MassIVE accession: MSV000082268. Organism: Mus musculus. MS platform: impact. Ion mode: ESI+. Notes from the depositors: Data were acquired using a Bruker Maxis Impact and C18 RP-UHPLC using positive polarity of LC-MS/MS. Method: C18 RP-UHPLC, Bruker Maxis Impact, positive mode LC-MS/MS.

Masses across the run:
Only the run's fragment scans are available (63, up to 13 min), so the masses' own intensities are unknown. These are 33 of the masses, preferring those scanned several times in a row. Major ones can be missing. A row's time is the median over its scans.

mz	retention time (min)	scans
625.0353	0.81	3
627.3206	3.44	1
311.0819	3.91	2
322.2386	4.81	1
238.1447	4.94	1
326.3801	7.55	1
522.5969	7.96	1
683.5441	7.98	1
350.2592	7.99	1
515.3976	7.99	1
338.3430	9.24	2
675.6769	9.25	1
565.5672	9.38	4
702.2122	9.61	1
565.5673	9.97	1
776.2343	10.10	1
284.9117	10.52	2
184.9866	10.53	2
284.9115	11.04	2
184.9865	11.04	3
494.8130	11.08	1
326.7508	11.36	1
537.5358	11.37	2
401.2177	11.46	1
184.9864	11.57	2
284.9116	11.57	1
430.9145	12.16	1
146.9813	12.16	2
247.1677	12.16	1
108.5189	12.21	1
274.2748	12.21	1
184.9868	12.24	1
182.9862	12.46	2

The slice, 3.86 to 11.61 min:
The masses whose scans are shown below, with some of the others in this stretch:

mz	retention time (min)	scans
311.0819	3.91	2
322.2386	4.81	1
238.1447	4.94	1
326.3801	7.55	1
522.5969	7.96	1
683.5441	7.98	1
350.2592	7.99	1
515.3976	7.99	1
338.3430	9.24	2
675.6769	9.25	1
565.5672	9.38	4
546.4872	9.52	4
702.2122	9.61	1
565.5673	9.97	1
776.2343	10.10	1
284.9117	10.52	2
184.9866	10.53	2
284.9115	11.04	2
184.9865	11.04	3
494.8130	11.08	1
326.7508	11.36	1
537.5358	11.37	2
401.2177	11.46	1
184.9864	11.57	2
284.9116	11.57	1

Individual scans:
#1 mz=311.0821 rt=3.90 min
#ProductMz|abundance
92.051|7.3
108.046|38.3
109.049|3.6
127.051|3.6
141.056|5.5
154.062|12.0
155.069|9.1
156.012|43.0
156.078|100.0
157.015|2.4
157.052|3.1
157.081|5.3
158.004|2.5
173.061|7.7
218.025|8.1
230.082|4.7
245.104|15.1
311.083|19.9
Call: [M+H]+ of C12H14N4O4S, probably Sulfadimethoxine, COc1cc(NS(=O)(=O)c2ccc(N)cc2)nc(OC)n1.
Peak formulas, by exact mass:
- m/z 154.062 C8H10O3+•
- m/z 156.012 C6H6NO2S+
- m/z 245.104 C12H13N4O2+ loss of H2O2S
- m/z 311.083 C12H15N4O4S+ precursor
Candidates for C12H14N4O4S [M+H]+, with the chance of each:
- Sulfadimethoxine, COc1cc(NS(=O)(=O)c2ccc(N)cc2)nc(OC)n1 (0.79)
- sulphamoprine, COc1cc(OC)nc(NS(=O)(=O)c2ccc(N)cc2)n1 (0.09)
- Sulfadoxine, COc1ncnc(NS(=O)(=O)c2ccc(N)cc2)c1OC (0.05)
- other (0.07)

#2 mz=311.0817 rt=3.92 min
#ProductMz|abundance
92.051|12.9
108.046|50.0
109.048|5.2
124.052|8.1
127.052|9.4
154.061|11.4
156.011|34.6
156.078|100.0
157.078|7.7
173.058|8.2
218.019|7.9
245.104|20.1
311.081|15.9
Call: [M+H]+ of C12H14N4O4S, probably Sulfadimethoxine, COc1cc(NS(=O)(=O)c2ccc(N)cc2)nc(OC)n1. Class: Benzene and substituted derivatives.
Peak formulas, by exact mass:
- m/z 154.061 C6H8N3O2+
- m/z 156.011 C6H6NO2S+
- m/z 245.104 C12H13N4O2+ loss of H2O2S
- m/z 311.081 C12H15N4O4S+ precursor
Candidates for C12H14N4O4S [M+H]+, with the chance of each:
- Sulfadimethoxine, COc1cc(NS(=O)(=O)c2ccc(N)cc2)nc(OC)n1 (0.78)
- sulphamoprine, COc1cc(OC)nc(NS(=O)(=O)c2ccc(N)cc2)n1 (0.09)
- Sulfadoxine, COc1ncnc(NS(=O)(=O)c2ccc(N)cc2)c1OC (0.05)
- other (0.08)

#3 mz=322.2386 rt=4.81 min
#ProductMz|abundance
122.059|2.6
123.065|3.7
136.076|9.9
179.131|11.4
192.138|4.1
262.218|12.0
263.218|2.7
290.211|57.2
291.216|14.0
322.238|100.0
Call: [M+H]+ of C19H31NO3; a weak lead is methyl 12-(5-hydroxy-6-methyl-2-pyridinyl)dodecanoate, COC(=O)CCCCCCCCCCCc1ccc(O)c(C)n1 or something close to it.
Peak formulas, by exact mass:
- m/z 122.059 C7H8NO+
- m/z 136.076 C8H10NO+
- m/z 179.131 C11H17NO+•
- m/z 192.138 C12H18NO+
- m/z 262.218 C17H28NO+ loss of C2H4O2
- m/z 290.211 C18H28NO2+ loss of CH4O
- m/z 322.238 C19H32NO3+ precursor
Candidates for C19H31NO3 [M+H]+, with the chance of each:
- methyl 12-(5-hydroxy-6-methyl-2-pyridinyl)dodecanoate, COC(=O)CCCCCCCCCCCc1ccc(O)c(C)n1 (0.27)
- other (0.73)

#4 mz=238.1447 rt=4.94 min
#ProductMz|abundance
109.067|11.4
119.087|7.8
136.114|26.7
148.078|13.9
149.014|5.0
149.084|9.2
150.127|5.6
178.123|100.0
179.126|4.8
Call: C13H20NO3+; most likely C13H19NO3 as [M+H]+. No structure assigned. A better scan would help confirm this.
Peak formulas, by exact mass:
- m/z 150.127 C10H16N+ loss of C3H4O3
- m/z 178.123 C11H16NO+ loss of C2H4O2

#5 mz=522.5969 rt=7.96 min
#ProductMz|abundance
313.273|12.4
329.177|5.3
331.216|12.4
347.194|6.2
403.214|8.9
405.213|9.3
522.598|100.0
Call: Best ion formula, uncertain: C36H76N+.

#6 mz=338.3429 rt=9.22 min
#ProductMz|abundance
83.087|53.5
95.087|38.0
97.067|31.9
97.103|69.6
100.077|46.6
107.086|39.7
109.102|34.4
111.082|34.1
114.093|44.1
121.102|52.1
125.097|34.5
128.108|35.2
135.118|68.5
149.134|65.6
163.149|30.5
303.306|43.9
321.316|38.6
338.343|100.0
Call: The ion is C22H44NO+. A better scan would help confirm this.

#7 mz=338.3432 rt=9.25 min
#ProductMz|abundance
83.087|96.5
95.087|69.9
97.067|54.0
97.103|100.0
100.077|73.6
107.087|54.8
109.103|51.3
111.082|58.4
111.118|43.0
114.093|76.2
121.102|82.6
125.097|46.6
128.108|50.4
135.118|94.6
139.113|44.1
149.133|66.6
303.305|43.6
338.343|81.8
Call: The ion is C22H44NO+. A better scan would help confirm this.

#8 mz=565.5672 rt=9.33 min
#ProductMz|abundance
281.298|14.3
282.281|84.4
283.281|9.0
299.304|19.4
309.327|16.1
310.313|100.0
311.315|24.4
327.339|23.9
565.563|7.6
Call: The ion is C36H73N2O2+. Class: Fatty Acyls.
Peak formulas, by exact mass:
- m/z 282.281 C18H36NO+
- m/z 299.304 C18H39N2O+
- m/z 309.327 C20H41N2+
- m/z 327.339 C20H43N2O+
- m/z 565.563 C36H73N2O2+ precursor

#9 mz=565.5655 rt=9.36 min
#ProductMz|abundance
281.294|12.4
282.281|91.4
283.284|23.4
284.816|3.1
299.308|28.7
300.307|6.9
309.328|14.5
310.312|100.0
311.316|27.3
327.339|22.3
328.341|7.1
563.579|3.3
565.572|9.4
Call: [M+H]+ of C36H72N2O2; probably N-[2-(hexadecanoylamino)ethyl]octadecanamide, CCCCCCCCCCCCCCCCCC(=O)NCCNC(=O)CCCCCCCCCCCCCCC or a near isomer.
Peak formulas, by exact mass:
- m/z 281.294 C18H37N2+
- m/z 282.281 C18H36NO+
- m/z 310.312 C20H40NO+
- m/z 565.572 C36H73N2O2+ precursor

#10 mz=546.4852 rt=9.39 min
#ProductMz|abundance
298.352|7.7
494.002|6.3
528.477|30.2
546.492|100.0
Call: The ion is C35H64NO3+. A better scan would help confirm this.
Peak formulas, by exact mass:
- m/z 528.477 C35H62NO2+ loss of H2O
- m/z 546.492 C35H64NO3+ precursor

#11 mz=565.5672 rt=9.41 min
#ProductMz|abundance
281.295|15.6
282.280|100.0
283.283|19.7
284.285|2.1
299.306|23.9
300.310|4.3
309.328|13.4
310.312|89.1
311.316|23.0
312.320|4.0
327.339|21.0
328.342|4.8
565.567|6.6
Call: [M+H]+ of C36H72N2O2; probably N-[2-(hexadecanoylamino)ethyl]octadecanamide, CCCCCCCCCCCCCCCCCC(=O)NCCNC(=O)CCCCCCCCCCCCCCC or a near isomer.
Peak formulas, by exact mass:
- m/z 281.295 C18H37N2+
- m/z 282.280 C18H36NO+
- m/z 299.306 C18H39N2O+
- m/z 309.328 C20H41N2+
- m/z 310.312 C20H40NO+
- m/z 565.567 C36H73N2O2+ precursor

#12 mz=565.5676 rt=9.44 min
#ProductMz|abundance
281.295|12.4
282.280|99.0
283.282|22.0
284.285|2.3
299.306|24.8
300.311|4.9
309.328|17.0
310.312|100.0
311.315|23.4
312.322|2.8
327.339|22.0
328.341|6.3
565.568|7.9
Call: [M+H]+ of C36H72N2O2; probably N-[2-(hexadecanoylamino)ethyl]octadecanamide, CCCCCCCCCCCCCCCCCC(=O)NCCNC(=O)CCCCCCCCCCCCCCC or a near isomer. Class: Fatty Acyls.
Peak formulas, by exact mass:
- m/z 281.295 C18H37N2+
- m/z 282.280 C18H36NO+
- m/z 299.306 C18H39N2O+
- m/z 309.328 C20H41N2+
- m/z 310.312 C20H40NO+
- m/z 327.339 C20H43N2O+
- m/z 565.568 C36H73N2O2+ precursor

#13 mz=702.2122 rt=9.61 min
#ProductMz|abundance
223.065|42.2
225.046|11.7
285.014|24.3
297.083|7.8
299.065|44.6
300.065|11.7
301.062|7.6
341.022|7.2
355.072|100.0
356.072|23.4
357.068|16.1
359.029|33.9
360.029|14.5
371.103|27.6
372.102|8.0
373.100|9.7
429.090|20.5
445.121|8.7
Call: Likely siloxane background ion.

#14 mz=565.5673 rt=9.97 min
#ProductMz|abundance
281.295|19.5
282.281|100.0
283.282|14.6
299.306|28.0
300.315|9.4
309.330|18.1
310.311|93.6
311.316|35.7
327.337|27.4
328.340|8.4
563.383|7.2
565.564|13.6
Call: The ion is C36H73N2O2+.
Peak formulas, by exact mass:
- m/z 281.295 C18H37N2+
- m/z 299.306 C18H39N2O+
- m/z 310.311 C20H40NO+
- m/z 327.337 C20H43N2O+
- m/z 565.564 C36H73N2O2+ precursor

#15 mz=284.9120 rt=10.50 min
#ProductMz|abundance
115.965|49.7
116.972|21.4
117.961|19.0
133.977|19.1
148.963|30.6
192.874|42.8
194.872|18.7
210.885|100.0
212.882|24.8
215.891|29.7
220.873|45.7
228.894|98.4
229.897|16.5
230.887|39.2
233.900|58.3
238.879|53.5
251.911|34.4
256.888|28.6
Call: Likely inorganic or metal-containing ion.

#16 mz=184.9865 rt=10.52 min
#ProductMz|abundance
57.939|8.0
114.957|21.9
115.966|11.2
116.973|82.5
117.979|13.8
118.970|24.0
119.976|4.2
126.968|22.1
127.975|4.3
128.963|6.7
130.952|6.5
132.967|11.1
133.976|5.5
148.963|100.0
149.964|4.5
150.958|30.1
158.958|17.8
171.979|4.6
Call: Likely inorganic or metal-containing ion.

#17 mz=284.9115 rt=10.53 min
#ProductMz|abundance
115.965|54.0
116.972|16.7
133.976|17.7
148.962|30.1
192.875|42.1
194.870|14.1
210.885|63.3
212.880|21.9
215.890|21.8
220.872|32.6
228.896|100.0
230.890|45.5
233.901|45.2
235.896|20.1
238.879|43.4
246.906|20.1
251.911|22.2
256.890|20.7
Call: Likely inorganic or metal-containing ion.

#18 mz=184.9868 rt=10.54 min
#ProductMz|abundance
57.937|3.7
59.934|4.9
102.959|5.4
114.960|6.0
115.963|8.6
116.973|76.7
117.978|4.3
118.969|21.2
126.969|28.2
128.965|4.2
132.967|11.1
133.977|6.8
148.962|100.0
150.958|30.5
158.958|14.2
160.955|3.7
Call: Likely inorganic or metal-containing ion.

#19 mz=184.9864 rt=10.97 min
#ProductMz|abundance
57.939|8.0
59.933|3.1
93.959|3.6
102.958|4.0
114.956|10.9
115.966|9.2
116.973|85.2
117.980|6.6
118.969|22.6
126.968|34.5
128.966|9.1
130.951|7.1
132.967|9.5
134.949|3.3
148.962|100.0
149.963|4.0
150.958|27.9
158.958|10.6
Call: Likely inorganic or metal-containing ion.

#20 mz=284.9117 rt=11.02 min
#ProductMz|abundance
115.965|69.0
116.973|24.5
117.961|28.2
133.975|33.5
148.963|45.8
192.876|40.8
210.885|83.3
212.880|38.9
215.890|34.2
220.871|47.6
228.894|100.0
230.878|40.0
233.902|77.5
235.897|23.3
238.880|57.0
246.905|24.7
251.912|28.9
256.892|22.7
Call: Likely inorganic or metal-containing ion.

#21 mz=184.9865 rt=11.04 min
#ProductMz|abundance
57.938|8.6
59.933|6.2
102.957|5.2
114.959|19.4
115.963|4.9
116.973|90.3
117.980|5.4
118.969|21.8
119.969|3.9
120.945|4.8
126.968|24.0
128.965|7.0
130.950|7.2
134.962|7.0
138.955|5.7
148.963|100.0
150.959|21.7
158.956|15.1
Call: Likely inorganic or metal-containing ion.

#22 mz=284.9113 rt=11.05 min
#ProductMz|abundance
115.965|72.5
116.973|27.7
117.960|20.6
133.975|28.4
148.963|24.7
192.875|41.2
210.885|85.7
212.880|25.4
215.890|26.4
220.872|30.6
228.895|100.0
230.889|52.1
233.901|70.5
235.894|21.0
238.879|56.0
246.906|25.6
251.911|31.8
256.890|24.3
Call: Likely inorganic or metal-containing ion.

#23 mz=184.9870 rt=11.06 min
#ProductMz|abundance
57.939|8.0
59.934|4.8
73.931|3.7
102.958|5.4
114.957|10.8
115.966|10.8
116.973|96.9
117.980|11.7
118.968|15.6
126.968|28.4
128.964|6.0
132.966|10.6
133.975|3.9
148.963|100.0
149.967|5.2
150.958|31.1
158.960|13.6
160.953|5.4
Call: Likely inorganic or metal-containing ion.

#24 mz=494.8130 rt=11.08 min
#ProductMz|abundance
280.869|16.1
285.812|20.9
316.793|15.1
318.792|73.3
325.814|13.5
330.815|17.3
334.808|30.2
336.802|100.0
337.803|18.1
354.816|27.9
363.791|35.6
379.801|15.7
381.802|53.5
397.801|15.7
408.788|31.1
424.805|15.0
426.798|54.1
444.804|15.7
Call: Likely inorganic or metal-containing ion.

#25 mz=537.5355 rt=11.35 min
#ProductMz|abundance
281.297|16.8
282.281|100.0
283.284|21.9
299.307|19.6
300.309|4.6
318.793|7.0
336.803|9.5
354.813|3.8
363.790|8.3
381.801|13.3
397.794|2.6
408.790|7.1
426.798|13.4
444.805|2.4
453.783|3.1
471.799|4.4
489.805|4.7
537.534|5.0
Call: The ion is C34H69N2O2+. A better scan would help confirm this.

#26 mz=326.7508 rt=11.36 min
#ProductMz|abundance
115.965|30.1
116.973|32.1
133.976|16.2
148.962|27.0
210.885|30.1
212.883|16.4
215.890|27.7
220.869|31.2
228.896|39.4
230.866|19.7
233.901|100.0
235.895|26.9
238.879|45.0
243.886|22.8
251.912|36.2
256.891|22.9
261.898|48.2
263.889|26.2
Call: Likely inorganic or metal-containing ion.

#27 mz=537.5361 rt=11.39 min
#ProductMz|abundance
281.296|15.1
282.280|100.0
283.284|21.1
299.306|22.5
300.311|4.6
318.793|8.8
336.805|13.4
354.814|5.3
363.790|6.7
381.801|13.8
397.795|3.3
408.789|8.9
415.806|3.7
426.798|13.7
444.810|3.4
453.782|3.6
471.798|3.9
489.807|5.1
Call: [M+H]+ of C34H68N2O2; a weak lead is N-[2-(hexadecanoylamino)ethyl]hexadecanamide, CCCCCCCCCCCCCCCC(=O)NCCNC(=O)CCCCCCCCCCCCCCC or something close to it. A better scan would help confirm this.
Peak formulas, by exact mass:
- m/z 281.296 C18H37N2+
- m/z 282.280 C18H36NO+
- m/z 299.306 C18H39N2O+

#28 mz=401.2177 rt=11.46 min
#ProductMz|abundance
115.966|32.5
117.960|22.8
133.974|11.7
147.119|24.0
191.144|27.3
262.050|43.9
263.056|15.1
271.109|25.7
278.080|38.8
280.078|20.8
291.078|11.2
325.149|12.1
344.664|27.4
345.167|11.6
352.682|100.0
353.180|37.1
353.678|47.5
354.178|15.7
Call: Likely metal adduct ion.

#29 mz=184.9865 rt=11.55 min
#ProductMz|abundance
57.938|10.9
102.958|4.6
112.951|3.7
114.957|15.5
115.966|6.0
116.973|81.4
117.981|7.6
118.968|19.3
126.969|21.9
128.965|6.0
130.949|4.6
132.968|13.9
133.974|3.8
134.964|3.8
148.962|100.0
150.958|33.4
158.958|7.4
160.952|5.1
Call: Likely inorganic or metal-containing ion.

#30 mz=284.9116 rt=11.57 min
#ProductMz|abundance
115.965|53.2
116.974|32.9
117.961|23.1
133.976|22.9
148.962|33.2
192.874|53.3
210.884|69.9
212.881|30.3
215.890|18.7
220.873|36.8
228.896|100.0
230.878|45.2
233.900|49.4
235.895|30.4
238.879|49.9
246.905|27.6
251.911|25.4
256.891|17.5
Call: Likely inorganic or metal-containing ion.

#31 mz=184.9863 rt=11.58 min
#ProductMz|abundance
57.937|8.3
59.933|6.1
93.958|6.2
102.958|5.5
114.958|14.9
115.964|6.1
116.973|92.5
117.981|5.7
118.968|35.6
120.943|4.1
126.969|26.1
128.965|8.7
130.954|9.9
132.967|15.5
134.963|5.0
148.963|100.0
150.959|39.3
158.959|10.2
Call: Likely inorganic or metal-containing ion.

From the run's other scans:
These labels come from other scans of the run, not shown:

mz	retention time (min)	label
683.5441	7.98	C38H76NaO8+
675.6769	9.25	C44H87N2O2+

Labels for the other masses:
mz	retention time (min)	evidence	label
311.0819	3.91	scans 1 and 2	likely Sulfadimethoxine, C12H14N4O4S [M+H]+, often an added standard
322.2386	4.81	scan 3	tentatively methyl 12-(5-hydroxy-6-methyl-2-pyridinyl)dodecanoate or an isomer, C19H31NO3 [M+H]+
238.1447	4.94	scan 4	probably C13H19NO3 [M+H]+
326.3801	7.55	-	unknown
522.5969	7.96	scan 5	tentatively C36H76N+
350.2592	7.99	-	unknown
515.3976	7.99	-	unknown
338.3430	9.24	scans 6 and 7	probably C22H44NO+
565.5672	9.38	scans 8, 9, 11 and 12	likely N-[2-(hexadecanoylamino)ethyl]octadecanamide or an isomer, C36H72N2O2 [M+H]+, usually a lab contaminant
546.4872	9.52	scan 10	probably C35H64NO3+
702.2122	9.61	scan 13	probably a siloxane background ion
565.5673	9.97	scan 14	C36H73N2O2+
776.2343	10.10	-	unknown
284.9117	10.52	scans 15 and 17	probably an inorganic or metal-containing ion
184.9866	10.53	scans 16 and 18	probably an inorganic or metal-containing ion
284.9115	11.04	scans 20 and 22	probably an inorganic or metal-containing ion
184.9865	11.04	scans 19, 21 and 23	probably an inorganic or metal-containing ion
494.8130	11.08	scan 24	probably an inorganic or metal-containing ion
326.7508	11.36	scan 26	probably an inorganic or metal-containing ion
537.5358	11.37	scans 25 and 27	tentatively N-[2-(hexadecanoylamino)ethyl]hexadecanamide or an isomer, C34H68N2O2 [M+H]+, usually a lab contaminant
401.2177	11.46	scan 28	probably a metal adduct ion
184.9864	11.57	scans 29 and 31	probably an inorganic or metal-containing ion
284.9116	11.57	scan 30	probably an inorganic or metal-containing ion